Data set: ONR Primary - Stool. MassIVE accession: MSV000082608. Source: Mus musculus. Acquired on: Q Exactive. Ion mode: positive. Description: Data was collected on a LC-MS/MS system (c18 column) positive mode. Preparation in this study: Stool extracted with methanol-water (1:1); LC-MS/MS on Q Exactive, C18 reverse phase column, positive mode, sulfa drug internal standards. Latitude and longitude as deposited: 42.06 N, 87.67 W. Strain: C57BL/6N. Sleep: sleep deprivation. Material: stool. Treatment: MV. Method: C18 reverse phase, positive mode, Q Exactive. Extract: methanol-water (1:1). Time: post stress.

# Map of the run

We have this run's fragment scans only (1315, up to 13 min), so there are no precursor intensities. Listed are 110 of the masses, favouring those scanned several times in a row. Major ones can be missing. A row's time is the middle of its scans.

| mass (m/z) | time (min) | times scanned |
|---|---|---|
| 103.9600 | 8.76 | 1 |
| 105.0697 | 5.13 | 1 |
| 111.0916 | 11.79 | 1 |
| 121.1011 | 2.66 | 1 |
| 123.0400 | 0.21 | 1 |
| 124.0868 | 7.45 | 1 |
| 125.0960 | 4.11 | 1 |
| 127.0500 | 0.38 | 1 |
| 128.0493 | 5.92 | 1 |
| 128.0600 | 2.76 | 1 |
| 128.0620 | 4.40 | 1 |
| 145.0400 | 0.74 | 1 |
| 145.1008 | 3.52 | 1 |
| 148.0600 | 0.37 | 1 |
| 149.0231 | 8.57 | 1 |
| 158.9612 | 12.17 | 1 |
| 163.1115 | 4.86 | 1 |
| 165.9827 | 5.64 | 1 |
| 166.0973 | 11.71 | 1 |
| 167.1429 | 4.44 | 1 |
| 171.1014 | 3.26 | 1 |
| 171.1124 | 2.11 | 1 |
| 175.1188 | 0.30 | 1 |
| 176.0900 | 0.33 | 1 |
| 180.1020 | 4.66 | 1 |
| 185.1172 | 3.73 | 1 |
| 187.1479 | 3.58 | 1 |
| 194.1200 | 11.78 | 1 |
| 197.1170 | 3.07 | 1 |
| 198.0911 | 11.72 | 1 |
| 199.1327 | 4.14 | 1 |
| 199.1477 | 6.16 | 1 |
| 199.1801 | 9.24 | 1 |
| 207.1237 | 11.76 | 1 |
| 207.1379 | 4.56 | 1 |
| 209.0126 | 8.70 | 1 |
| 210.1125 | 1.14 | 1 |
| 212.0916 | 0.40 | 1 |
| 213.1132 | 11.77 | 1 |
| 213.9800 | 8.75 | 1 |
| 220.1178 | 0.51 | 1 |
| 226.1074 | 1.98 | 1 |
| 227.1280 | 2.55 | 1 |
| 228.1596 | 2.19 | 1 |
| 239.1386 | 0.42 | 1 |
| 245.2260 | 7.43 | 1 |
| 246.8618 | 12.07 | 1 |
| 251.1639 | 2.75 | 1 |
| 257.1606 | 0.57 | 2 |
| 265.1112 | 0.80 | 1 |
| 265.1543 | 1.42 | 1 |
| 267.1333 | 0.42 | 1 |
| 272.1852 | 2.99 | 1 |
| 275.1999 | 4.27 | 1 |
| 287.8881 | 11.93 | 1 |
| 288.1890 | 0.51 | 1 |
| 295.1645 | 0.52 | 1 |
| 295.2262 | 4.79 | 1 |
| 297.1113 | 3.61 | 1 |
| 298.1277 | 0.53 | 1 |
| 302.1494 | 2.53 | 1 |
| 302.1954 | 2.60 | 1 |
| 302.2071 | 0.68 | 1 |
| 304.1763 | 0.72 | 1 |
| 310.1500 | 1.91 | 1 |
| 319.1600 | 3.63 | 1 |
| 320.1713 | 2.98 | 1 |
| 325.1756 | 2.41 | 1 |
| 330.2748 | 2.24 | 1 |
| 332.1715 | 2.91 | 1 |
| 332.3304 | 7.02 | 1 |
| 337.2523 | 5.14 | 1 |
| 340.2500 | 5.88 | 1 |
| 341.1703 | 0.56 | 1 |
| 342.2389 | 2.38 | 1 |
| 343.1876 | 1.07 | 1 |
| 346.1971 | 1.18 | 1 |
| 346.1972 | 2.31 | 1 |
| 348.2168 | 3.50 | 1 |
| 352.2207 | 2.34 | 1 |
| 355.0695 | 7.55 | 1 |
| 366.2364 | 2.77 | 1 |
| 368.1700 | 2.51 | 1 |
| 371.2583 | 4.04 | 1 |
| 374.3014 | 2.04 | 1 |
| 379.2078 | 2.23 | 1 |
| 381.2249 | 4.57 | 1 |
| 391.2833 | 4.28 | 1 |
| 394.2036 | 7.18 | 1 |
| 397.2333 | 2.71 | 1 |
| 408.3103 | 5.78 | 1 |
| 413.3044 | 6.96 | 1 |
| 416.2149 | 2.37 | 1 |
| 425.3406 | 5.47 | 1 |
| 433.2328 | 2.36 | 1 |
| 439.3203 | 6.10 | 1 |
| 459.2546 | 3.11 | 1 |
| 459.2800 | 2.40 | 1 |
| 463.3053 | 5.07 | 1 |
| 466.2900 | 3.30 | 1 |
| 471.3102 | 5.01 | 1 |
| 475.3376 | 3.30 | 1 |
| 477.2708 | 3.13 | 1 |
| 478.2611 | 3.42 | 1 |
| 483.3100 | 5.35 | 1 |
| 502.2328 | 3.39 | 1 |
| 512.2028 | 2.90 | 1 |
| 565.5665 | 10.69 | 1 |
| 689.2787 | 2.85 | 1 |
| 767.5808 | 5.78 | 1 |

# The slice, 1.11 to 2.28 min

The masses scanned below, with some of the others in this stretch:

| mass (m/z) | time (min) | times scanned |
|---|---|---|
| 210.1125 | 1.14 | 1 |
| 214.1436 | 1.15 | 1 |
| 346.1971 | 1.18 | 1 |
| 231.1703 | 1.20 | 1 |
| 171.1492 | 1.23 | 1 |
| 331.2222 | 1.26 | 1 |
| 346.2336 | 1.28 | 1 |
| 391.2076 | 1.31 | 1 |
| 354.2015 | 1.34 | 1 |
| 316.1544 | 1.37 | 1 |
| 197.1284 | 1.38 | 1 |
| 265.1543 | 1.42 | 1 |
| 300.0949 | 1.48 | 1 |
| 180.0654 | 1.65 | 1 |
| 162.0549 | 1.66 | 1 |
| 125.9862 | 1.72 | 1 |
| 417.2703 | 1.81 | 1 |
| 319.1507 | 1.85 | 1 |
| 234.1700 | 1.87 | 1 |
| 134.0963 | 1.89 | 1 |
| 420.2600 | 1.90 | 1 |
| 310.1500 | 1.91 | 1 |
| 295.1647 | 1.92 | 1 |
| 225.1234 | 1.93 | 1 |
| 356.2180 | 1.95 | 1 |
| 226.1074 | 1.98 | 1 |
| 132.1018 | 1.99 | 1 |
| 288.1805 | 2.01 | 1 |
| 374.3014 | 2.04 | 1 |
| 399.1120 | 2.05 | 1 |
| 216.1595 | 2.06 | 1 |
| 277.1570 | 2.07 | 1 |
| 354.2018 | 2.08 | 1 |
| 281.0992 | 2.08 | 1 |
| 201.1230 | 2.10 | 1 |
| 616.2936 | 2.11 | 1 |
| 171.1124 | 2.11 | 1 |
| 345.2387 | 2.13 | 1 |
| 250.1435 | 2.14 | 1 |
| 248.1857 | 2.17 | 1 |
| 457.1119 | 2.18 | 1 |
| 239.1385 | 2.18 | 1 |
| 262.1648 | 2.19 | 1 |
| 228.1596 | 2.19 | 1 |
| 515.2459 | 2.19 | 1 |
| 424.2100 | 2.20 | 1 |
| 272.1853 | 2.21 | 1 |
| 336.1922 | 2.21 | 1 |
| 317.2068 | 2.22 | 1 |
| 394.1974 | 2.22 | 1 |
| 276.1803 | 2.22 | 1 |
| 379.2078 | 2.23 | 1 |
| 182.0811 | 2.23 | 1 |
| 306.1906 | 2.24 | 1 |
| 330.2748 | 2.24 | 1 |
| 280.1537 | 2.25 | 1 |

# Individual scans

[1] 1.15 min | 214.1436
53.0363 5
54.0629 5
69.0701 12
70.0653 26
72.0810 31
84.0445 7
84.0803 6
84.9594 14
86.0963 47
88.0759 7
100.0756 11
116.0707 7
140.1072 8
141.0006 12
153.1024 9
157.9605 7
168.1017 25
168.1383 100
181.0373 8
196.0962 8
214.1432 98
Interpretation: Ion formula C11H20NO3+; adduct and structure open. Class: Carboxylic acids and derivatives.
Peak assignments: m/z 69.0701 C5H9+; m/z 70.0653 C4H8N+; m/z 72.0810 C4H10N+; m/z 84.0445 C4H6NO+; m/z 84.0803 C5H10N+; m/z 86.0963 C5H12N+; m/z 88.0759 C4H10NO+; m/z 100.0756 C5H10NO+; m/z 116.0707 C5H10NO2+; m/z 140.1072 C8H14NO+; m/z 168.1017 C9H14NO2+; m/z 168.1383 C10H18NO+; m/z 214.1432 C11H20NO3+ (precursor)

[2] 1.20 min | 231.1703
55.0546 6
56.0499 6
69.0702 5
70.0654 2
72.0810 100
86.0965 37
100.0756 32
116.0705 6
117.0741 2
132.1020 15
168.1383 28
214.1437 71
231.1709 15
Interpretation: Likely formula C11H22N2O3 ([M+H]+, ion C11H23N2O3+). Class: Carboxylic acids and derivatives.
Peak assignments: m/z 55.0546 C4H7+; m/z 56.0499 C3H6N+; m/z 69.0702 C5H9+; m/z 72.0810 C4H10N+; m/z 86.0965 C5H12N+; m/z 100.0756 C5H10NO+; m/z 116.0705 C5H10NO2+; m/z 132.1020 C6H14NO2+; m/z 168.1383 C10H18NO+; m/z 214.1437 C11H20NO3+; m/z 231.1709 C11H23N2O3+ (precursor)
Possible structures for C11H22N2O3 [M+H]+ (probability): Valylleucine, CC(C)CC(NC(=O)C(N)C(C)C)C(=O)O (15%); ValylIsoleucine, CCC(C)C(NC(=O)C(N)C(C)C)C(=O)O (9%); none of these (76%)

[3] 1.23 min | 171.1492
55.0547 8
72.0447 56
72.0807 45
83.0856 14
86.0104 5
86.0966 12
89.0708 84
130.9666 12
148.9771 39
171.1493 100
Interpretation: Likely formula C9H18N2O ([M+H]+, ion C9H19N2O+).
Peak assignments: m/z 55.0547 C4H7+; m/z 72.0447 C3H6NO+; m/z 72.0807 C4H10N+; m/z 83.0856 C6H11+; m/z 86.0966 C5H12N+; m/z 89.0708 C3H9N2O+; m/z 171.1493 C9H19N2O+ (precursor)

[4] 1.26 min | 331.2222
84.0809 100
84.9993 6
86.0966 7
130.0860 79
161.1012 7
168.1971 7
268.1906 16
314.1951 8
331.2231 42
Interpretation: Likely formula C16H30N2O5 ([M+H]+, ion C16H31N2O5+). Class: Carboxylic acids and derivatives.
Peak assignments: m/z 84.0809 C5H10N+; m/z 86.0966 C5H12N+; m/z 130.0860 C6H12NO2+; m/z 268.1906 C15H26NO3+; m/z 314.1951 C16H28NO5+; m/z 331.2231 C16H31N2O5+ (precursor)
Possible structures for C16H30N2O5 [M+H]+ (probability): NC(CCCCNC(=O)CCCCCCCCC(=O)O)C(=O)O (in silico) (12%); NCCCCC(NC(=O)CCCCCCCCC(=O)O)C(=O)O (in silico) (7%); none of these (81%)

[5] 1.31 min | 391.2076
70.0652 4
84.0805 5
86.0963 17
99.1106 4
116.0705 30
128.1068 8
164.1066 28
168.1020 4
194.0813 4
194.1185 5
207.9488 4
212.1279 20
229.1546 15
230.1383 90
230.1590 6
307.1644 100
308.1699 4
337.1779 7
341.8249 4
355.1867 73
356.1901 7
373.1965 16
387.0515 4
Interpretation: Likely formula C17H30N2O8 ([M+H]+, ion C17H31N2O8+). Class: Carboxylic acids and derivatives.
Peak assignments: m/z 70.0652 C4H8N+; m/z 84.0805 C5H10N+; m/z 86.0963 C5H12N+; m/z 116.0705 C5H10NO2+; m/z 128.1068 C7H14NO+; m/z 164.1066 C10H14NO+; m/z 194.0813 C10H12NO3+; m/z 212.1279 C11H18NO3+; m/z 229.1546 C11H21N2O3+; m/z 230.1383 C11H20NO4+; m/z 307.1644 C16H23N2O4+; m/z 355.1867 C17H27N2O6+; m/z 373.1965 C17H29N2O7+
Possible structures for C17H30N2O8 [M+H]+ (probability): CC(C)CC(NCC(=O)C(O)C(O)C(O)CO)C(=O)N1CCCC1C(=O)O (in silico) (15%); none of these (85%)

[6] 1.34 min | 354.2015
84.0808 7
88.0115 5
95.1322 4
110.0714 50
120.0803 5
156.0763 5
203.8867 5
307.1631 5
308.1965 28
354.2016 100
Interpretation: Likely formula C17H27N3O5 ([M+H]+, ion C17H28N3O5+).
Peak assignments: m/z 84.0808 C5H10N+; m/z 110.0714 C5H8N3+; m/z 120.0803 C8H10N+; m/z 156.0763 C6H10N3O2+; m/z 308.1965 C16H26N3O3+; m/z 354.2016 C17H28N3O5+ (precursor)
Possible structures for C17H27N3O5 [M+H]+ (probability): O=C(O)CCCCCCCCCC(=O)NC(Cc1cnc[nH]1)C(=O)O (in silico) (18%); none of these (82%)

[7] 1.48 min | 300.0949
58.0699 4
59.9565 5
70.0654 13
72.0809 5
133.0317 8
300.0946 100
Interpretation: Formula only (level 4): C16H14FN3S, [M+H]+.
Peak assignments: m/z 70.0654 C4H8N+; m/z 72.0809 C4H10N+; m/z 133.0317 C8H4FN+•; m/z 300.0946 C16H15FN3S+ (precursor)

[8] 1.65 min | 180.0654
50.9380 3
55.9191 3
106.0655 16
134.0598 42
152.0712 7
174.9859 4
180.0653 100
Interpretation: Likely formula C9H9NO3 ([M+H]+, ion C9H10NO3+).
Peak assignments: m/z 106.0655 C7H8N+; m/z 134.0598 C8H8NO+; m/z 152.0712 C8H10NO2+; m/z 180.0653 C9H10NO3+ (precursor)

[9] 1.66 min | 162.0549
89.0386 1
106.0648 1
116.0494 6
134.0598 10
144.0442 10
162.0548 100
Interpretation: Likely formula C9H7NO2 ([M+H]+, ion C9H8NO2+). Class: Quinolines and derivatives.
Peak assignments: m/z 89.0386 C7H5+; m/z 106.0648 C7H8N+; m/z 116.0494 C8H6N+; m/z 134.0598 C8H8NO+; m/z 144.0442 C9H6NO+; m/z 162.0548 C9H8NO2+ (precursor)

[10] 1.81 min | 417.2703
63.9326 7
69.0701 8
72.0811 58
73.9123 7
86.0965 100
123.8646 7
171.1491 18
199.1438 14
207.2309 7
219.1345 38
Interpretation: Likely formula C19H36N4O6 ([M+H]+, ion C19H37N4O6+). Class: Polypeptides.
Peak assignments: m/z 69.0701 C5H9+; m/z 72.0811 C4H10N+; m/z 86.0965 C5H12N+; m/z 171.1491 C9H19N2O+; m/z 199.1438 C10H19N2O2+; m/z 219.1345 C9H19N2O4+
Possible structures for C19H36N4O6 [M+H]+ (probability): CCC(C)C(NC(=O)C(NC(=O)C(N)C(C)C)C(C)C)C(=O)NC(CO)C(=O)O (in silico) (8%); CC(C)CC(NC(=O)C(NC(=O)C(N)C(C)C)C(C)C)C(=O)NC(CO)C(=O)O (in silico) (3%); none of these (89%)

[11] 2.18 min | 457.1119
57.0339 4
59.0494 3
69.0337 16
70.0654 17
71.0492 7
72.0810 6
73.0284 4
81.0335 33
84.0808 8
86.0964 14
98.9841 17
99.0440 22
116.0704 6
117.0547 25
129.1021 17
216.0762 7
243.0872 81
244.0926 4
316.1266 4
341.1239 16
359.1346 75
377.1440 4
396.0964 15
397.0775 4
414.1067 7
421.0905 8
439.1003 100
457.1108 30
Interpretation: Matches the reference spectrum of flavin mononucleotide. Formula C17H21N4O9P, ion [M+H]+, structure Cc1cc2nc3c(=O)[nH]c(=O)nc-3n(CC(O)C(O)C(O)COP(=O)(O)O)c2cc1C. Compound class: Nucleosides, nucleotides, and analogues / Flavin nucleotides.
Peak assignments: m/z 57.0339 C3H5O+; m/z 59.0494 C3H7O+; m/z 69.0337 C4H5O+; m/z 70.0654 C4H8N+; m/z 71.0492 C4H7O+; m/z 72.0810 C4H10N+; m/z 81.0335 C5H5O+; m/z 84.0808 C5H10N+; m/z 98.9841 H4O4P+; m/z 99.0440 C5H7O2+; m/z 116.0704 C5H10NO2+; m/z 117.0547 C5H9O3+; m/z 216.0762 C11H10N3O2+; m/z 359.1346 C17H19N4O5+; m/z 377.1440 C17H21N4O6+; m/z 396.0964 C16H19N3O7P+; m/z 414.1067 C16H21N3O8P+; m/z 421.0905 C17H18N4O7P+; m/z 439.1003 C17H20N4O8P+; m/z 457.1108 C17H22N4O9P+ (precursor)

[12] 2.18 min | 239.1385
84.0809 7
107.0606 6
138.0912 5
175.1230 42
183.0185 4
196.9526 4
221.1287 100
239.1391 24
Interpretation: Likely formula C12H18N2O3 ([M+H]+, ion C12H19N2O3+). Class: Carboxylic acids and derivatives.
Peak assignments: m/z 84.0809 C5H10N+; m/z 107.0606 C6H7N2+; m/z 138.0912 C8H12NO+; m/z 175.1230 C11H15N2+; m/z 221.1287 C12H17N2O2+; m/z 239.1391 C12H19N2O3+ (precursor)

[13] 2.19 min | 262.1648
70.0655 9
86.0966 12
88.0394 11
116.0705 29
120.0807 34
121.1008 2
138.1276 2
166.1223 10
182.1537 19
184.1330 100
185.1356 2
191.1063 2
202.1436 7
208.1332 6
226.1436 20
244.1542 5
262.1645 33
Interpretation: Likely formula C12H23NO5 ([M+H]+, ion C12H24NO5+).
Peak assignments: m/z 70.0655 C4H8N+; m/z 86.0966 C5H12N+; m/z 88.0394 C3H6NO2+; m/z 116.0705 C5H10NO2+; m/z 120.0807 C8H10N+; m/z 166.1223 C10H16NO+; m/z 182.1537 C11H20NO+; m/z 184.1330 C10H18NO2+; m/z 202.1436 C10H20NO3+; m/z 208.1332 C12H18NO2+; m/z 226.1436 C12H20NO3+; m/z 244.1542 C12H22NO4+; m/z 262.1645 C12H24NO5+ (precursor)

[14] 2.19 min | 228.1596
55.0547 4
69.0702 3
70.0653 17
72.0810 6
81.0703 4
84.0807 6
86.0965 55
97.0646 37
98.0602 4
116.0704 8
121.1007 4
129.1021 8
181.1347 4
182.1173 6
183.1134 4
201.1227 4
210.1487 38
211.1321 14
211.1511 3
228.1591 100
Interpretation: Ion formula C12H22NO3+; adduct and structure open.
Peak assignments: m/z 55.0547 C4H7+; m/z 69.0702 C5H9+; m/z 70.0653 C4H8N+; m/z 72.0810 C4H10N+; m/z 81.0703 C6H9+; m/z 84.0807 C5H10N+; m/z 86.0965 C5H12N+; m/z 97.0646 C6H9O+; m/z 98.0602 C5H8NO+; m/z 116.0704 C5H10NO2+; m/z 121.1007 C9H13+; m/z 182.1173 C10H16NO2+; m/z 210.1487 C12H20NO2+; m/z 211.1321 C12H19O3+; m/z 228.1591 C12H22NO3+ (precursor)

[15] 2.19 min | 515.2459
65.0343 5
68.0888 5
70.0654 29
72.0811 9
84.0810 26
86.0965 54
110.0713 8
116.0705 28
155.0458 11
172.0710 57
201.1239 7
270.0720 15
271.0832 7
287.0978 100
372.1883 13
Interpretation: Likely formula C21H34N6O9 ([M+H]+, ion C21H35N6O9+).
Peak assignments: m/z 70.0654 C4H8N+; m/z 72.0811 C4H10N+; m/z 84.0810 C5H10N+; m/z 86.0965 C5H12N+; m/z 110.0713 C5H8N3+; m/z 116.0705 C5H10NO2+; m/z 155.0458 C6H7N2O3+; m/z 172.0710 C6H10N3O3+; m/z 201.1239 C9H17N2O3+; m/z 270.0720 C10H12N3O6+; m/z 271.0832 C13H11N4O3+; m/z 287.0978 C10H15N4O6+; m/z 372.1883 C15H26N5O6+

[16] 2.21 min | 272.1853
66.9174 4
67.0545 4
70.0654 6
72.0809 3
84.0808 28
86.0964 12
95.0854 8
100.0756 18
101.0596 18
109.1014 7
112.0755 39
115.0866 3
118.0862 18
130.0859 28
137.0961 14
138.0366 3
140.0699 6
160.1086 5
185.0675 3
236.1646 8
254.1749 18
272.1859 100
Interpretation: Ion formula C14H26NO4+; adduct and structure open. Class: Carboxylic acids and derivatives.
Peak assignments: m/z 67.0545 C5H7+; m/z 70.0654 C4H8N+; m/z 72.0809 C4H10N+; m/z 84.0808 C5H10N+; m/z 86.0964 C5H12N+; m/z 95.0854 C7H11+; m/z 100.0756 C5H10NO+; m/z 101.0596 C5H9O2+; m/z 109.1014 C8H13+; m/z 112.0755 C6H10NO+; m/z 118.0862 C5H12NO2+; m/z 130.0859 C6H12NO2+; m/z 137.0961 C9H13O+; m/z 140.0699 C7H10NO2+; m/z 236.1646 C14H22NO2+; m/z 254.1749 C14H24NO3+; m/z 272.1859 C14H26NO4+ (precursor)

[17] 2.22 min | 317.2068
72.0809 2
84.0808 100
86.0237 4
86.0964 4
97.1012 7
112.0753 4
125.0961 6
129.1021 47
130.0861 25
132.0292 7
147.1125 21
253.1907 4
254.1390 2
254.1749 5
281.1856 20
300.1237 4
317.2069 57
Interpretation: Likely formula C15H28N2O5 ([M+H]+, ion C15H29N2O5+). Class: Carboxylic acids and derivatives.
Peak assignments: m/z 84.0808 C5H10N+; m/z 86.0964 C5H12N+; m/z 97.1012 C7H13+; m/z 125.0961 C8H13O+; m/z 129.1021 C6H13N2O+; m/z 130.0861 C6H12NO2+; m/z 132.0292 C4H6NO4+; m/z 147.1125 C6H15N2O2+; m/z 253.1907 C14H25N2O2+; m/z 254.1749 C14H24NO3+; m/z 281.1856 C15H25N2O3+; m/z 317.2069 C15H29N2O5+ (precursor)
Possible structures for C15H28N2O5 [M+H]+ (probability): 9-[[(1S)-5-amino-1-carboxypentyl]amino]-9-oxononanoic acid, NCCCCC(NC(=O)CCCCCCCC(=O)O)C(=O)O (in silico) (17%); 9-[[(5S)-5-amino-5-carboxypentyl]amino]-9-oxononanoic acid, NC(CCCCNC(=O)CCCCCCCC(=O)O)C(=O)O (11%); none of these (72%)

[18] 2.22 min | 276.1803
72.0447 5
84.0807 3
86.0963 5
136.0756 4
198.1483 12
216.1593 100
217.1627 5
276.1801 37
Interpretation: Likely formula C13H25NO5 ([M+H]+, ion C13H26NO5+).
Peak assignments: m/z 72.0447 C3H6NO+; m/z 86.0963 C5H12N+; m/z 136.0756 C8H10NO+; m/z 198.1483 C11H20NO2+; m/z 216.1593 C11H22NO3+; m/z 276.1801 C13H26NO5+ (precursor)

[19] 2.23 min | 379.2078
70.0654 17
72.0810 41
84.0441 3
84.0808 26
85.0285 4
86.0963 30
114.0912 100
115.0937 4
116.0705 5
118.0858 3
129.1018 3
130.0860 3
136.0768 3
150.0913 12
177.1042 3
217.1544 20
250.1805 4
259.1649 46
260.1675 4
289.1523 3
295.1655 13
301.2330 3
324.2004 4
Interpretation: Likely formula C16H30N2O8 ([M+H]+, ion C16H31N2O8+). Class: Carboxylic acids and derivatives.
Peak assignments: m/z 70.0654 C4H8N+; m/z 72.0810 C4H10N+; m/z 84.0808 C5H10N+; m/z 86.0963 C5H12N+; m/z 114.0912 C6H12NO+; m/z 116.0705 C5H10NO2+; m/z 150.0913 C9H12NO+; m/z 217.1544 C10H21N2O3+; m/z 250.1805 C15H24NO2+; m/z 259.1649 C12H23N2O4+; m/z 295.1655 C15H23N2O4+; m/z 324.2004 C14H30NO7+

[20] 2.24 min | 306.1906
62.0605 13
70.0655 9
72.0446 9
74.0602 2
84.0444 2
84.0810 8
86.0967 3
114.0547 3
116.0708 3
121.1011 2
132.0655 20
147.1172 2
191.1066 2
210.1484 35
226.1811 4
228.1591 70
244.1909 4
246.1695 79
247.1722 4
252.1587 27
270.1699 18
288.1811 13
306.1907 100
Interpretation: Likely formula C14H27NO6 ([M+H]+, ion C14H28NO6+).
Peak assignments: m/z 62.0605 C2H8NO+; m/z 70.0655 C4H8N+; m/z 72.0446 C3H6NO+; m/z 84.0810 C5H10N+; m/z 86.0967 C5H12N+; m/z 114.0547 C5H8NO2+; m/z 132.0655 C5H10NO3+; m/z 210.1484 C12H20NO2+; m/z 228.1591 C12H22NO3+; m/z 244.1909 C13H26NO3+; m/z 246.1695 C12H24NO4+; m/z 252.1587 C14H22NO3+; m/z 270.1699 C14H24NO4+; m/z 288.1811 C14H26NO5+; m/z 306.1907 C14H28NO6+ (precursor)

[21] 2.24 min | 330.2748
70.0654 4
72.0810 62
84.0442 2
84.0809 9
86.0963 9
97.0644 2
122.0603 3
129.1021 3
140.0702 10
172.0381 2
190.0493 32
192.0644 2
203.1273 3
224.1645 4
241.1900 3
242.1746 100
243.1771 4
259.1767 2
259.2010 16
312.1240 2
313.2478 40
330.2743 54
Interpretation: Likely formula C17H35N3O3 ([M+H]+, ion C17H36N3O3+).
Peak assignments: m/z 72.0810 C4H10N+; m/z 84.0809 C5H10N+; m/z 86.0963 C5H12N+; m/z 140.0702 C7H10NO2+; m/z 242.1746 C13H24NO3+; m/z 259.2010 C13H27N2O3+; m/z 313.2478 C17H33N2O3+; m/z 330.2743 C17H36N3O3+ (precursor)
Possible structures for C17H35N3O3 [M+H]+ (probability): NCCCCNCCCNC(=O)CCCCCCCCC(=O)O (in silico) (14%); NCCCNCCCCNC(=O)CCCCCCCCC(=O)O (in silico) (7%); none of these (79%)

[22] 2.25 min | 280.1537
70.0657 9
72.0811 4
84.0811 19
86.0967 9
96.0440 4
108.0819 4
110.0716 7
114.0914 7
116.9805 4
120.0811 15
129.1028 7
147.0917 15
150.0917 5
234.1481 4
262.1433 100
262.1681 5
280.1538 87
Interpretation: Ion formula C15H22NO4+; adduct and structure open.
Peak assignments: m/z 70.0657 C4H8N+; m/z 72.0811 C4H10N+; m/z 84.0811 C5H10N+; m/z 86.0967 C5H12N+; m/z 114.0914 C6H12NO+; m/z 120.0811 C8H10N+; m/z 150.0917 C9H12NO+; m/z 262.1433 C15H20NO3+; m/z 280.1538 C15H22NO4+ (precursor)

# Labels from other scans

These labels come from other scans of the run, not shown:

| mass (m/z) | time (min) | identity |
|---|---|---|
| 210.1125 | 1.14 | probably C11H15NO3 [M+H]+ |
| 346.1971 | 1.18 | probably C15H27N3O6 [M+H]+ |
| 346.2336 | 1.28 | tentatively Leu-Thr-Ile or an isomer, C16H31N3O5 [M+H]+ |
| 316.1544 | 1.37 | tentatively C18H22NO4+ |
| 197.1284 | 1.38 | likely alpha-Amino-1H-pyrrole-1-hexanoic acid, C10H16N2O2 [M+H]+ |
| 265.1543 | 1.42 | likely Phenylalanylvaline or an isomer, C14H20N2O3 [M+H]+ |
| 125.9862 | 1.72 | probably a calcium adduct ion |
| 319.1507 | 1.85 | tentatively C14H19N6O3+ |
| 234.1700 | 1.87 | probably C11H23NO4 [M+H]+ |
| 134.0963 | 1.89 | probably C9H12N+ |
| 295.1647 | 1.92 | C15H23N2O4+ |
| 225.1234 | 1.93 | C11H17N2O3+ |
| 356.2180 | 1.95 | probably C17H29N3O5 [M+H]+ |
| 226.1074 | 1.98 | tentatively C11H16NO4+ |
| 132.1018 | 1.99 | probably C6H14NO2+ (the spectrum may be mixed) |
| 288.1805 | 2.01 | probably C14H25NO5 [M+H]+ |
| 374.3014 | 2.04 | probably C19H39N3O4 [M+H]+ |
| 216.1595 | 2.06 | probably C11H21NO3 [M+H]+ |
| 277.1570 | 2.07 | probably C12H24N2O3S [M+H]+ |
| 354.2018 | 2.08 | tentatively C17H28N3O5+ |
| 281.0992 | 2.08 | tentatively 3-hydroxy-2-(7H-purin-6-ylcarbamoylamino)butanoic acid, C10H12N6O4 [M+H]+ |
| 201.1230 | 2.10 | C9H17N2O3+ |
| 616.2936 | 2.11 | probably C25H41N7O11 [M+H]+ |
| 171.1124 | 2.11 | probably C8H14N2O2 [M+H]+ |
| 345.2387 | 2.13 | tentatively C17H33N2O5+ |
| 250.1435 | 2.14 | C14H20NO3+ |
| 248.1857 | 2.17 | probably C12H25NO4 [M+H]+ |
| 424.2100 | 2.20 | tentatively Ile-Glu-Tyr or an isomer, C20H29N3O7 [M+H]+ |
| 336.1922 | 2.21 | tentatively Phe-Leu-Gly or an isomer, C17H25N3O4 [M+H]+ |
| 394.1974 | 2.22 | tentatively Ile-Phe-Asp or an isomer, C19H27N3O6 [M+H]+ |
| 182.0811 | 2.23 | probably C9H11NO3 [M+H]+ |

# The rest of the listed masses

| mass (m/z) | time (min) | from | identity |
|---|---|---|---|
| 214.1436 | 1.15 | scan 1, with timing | probably [M+H-NH3]+ of the molecule that gives 231.1703 (C11H22N2O3) |
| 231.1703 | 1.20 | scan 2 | probably C11H22N2O3 [M+H]+ |
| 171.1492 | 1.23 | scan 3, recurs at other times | probably C9H18N2O [M+H]+ (perhaps background, or a peak's tail) |
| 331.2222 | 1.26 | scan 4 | probably C16H30N2O5 [M+H]+ |
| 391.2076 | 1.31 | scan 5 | probably C17H30N2O8 [M+H]+ |
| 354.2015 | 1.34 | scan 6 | probably C17H27N3O5 [M+H]+ |
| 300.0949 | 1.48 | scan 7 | probably C16H14FN3S [M+H]+ |
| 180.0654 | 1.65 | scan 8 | probably C9H9NO3 [M+H]+ |
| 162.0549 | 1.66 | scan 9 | probably C9H7NO2 [M+H]+ |
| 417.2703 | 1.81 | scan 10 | probably C19H36N4O6 [M+H]+ |
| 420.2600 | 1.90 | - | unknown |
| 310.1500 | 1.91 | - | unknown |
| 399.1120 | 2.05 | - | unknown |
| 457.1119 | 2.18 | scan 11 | putatively flavin mononucleotide, C17H21N4O9P [M+H]+ |
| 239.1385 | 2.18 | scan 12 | probably C12H18N2O3 [M+H]+ |
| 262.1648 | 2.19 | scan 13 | probably C12H23NO5 [M+H]+ |
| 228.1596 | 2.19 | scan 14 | C12H22NO3+ |
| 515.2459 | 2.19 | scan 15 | probably C21H34N6O9 [M+H]+ |
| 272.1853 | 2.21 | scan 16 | C14H26NO4+ |
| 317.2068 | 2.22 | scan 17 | probably C15H28N2O5 [M+H]+ |
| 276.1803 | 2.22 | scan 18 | probably C13H25NO5 [M+H]+ |
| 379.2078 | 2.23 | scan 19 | probably C16H30N2O8 [M+H]+ |
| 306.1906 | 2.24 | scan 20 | probably C14H27NO6 [M+H]+ |
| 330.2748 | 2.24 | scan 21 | probably C17H35N3O3 [M+H]+ |
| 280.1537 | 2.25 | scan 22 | C15H22NO4+ |

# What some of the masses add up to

- At 1.20 min, 2 masses probably come from one molecule, C11H22N2O3: 231.1703 [M+H]+ and 214.1436 [M+H-NH3]+.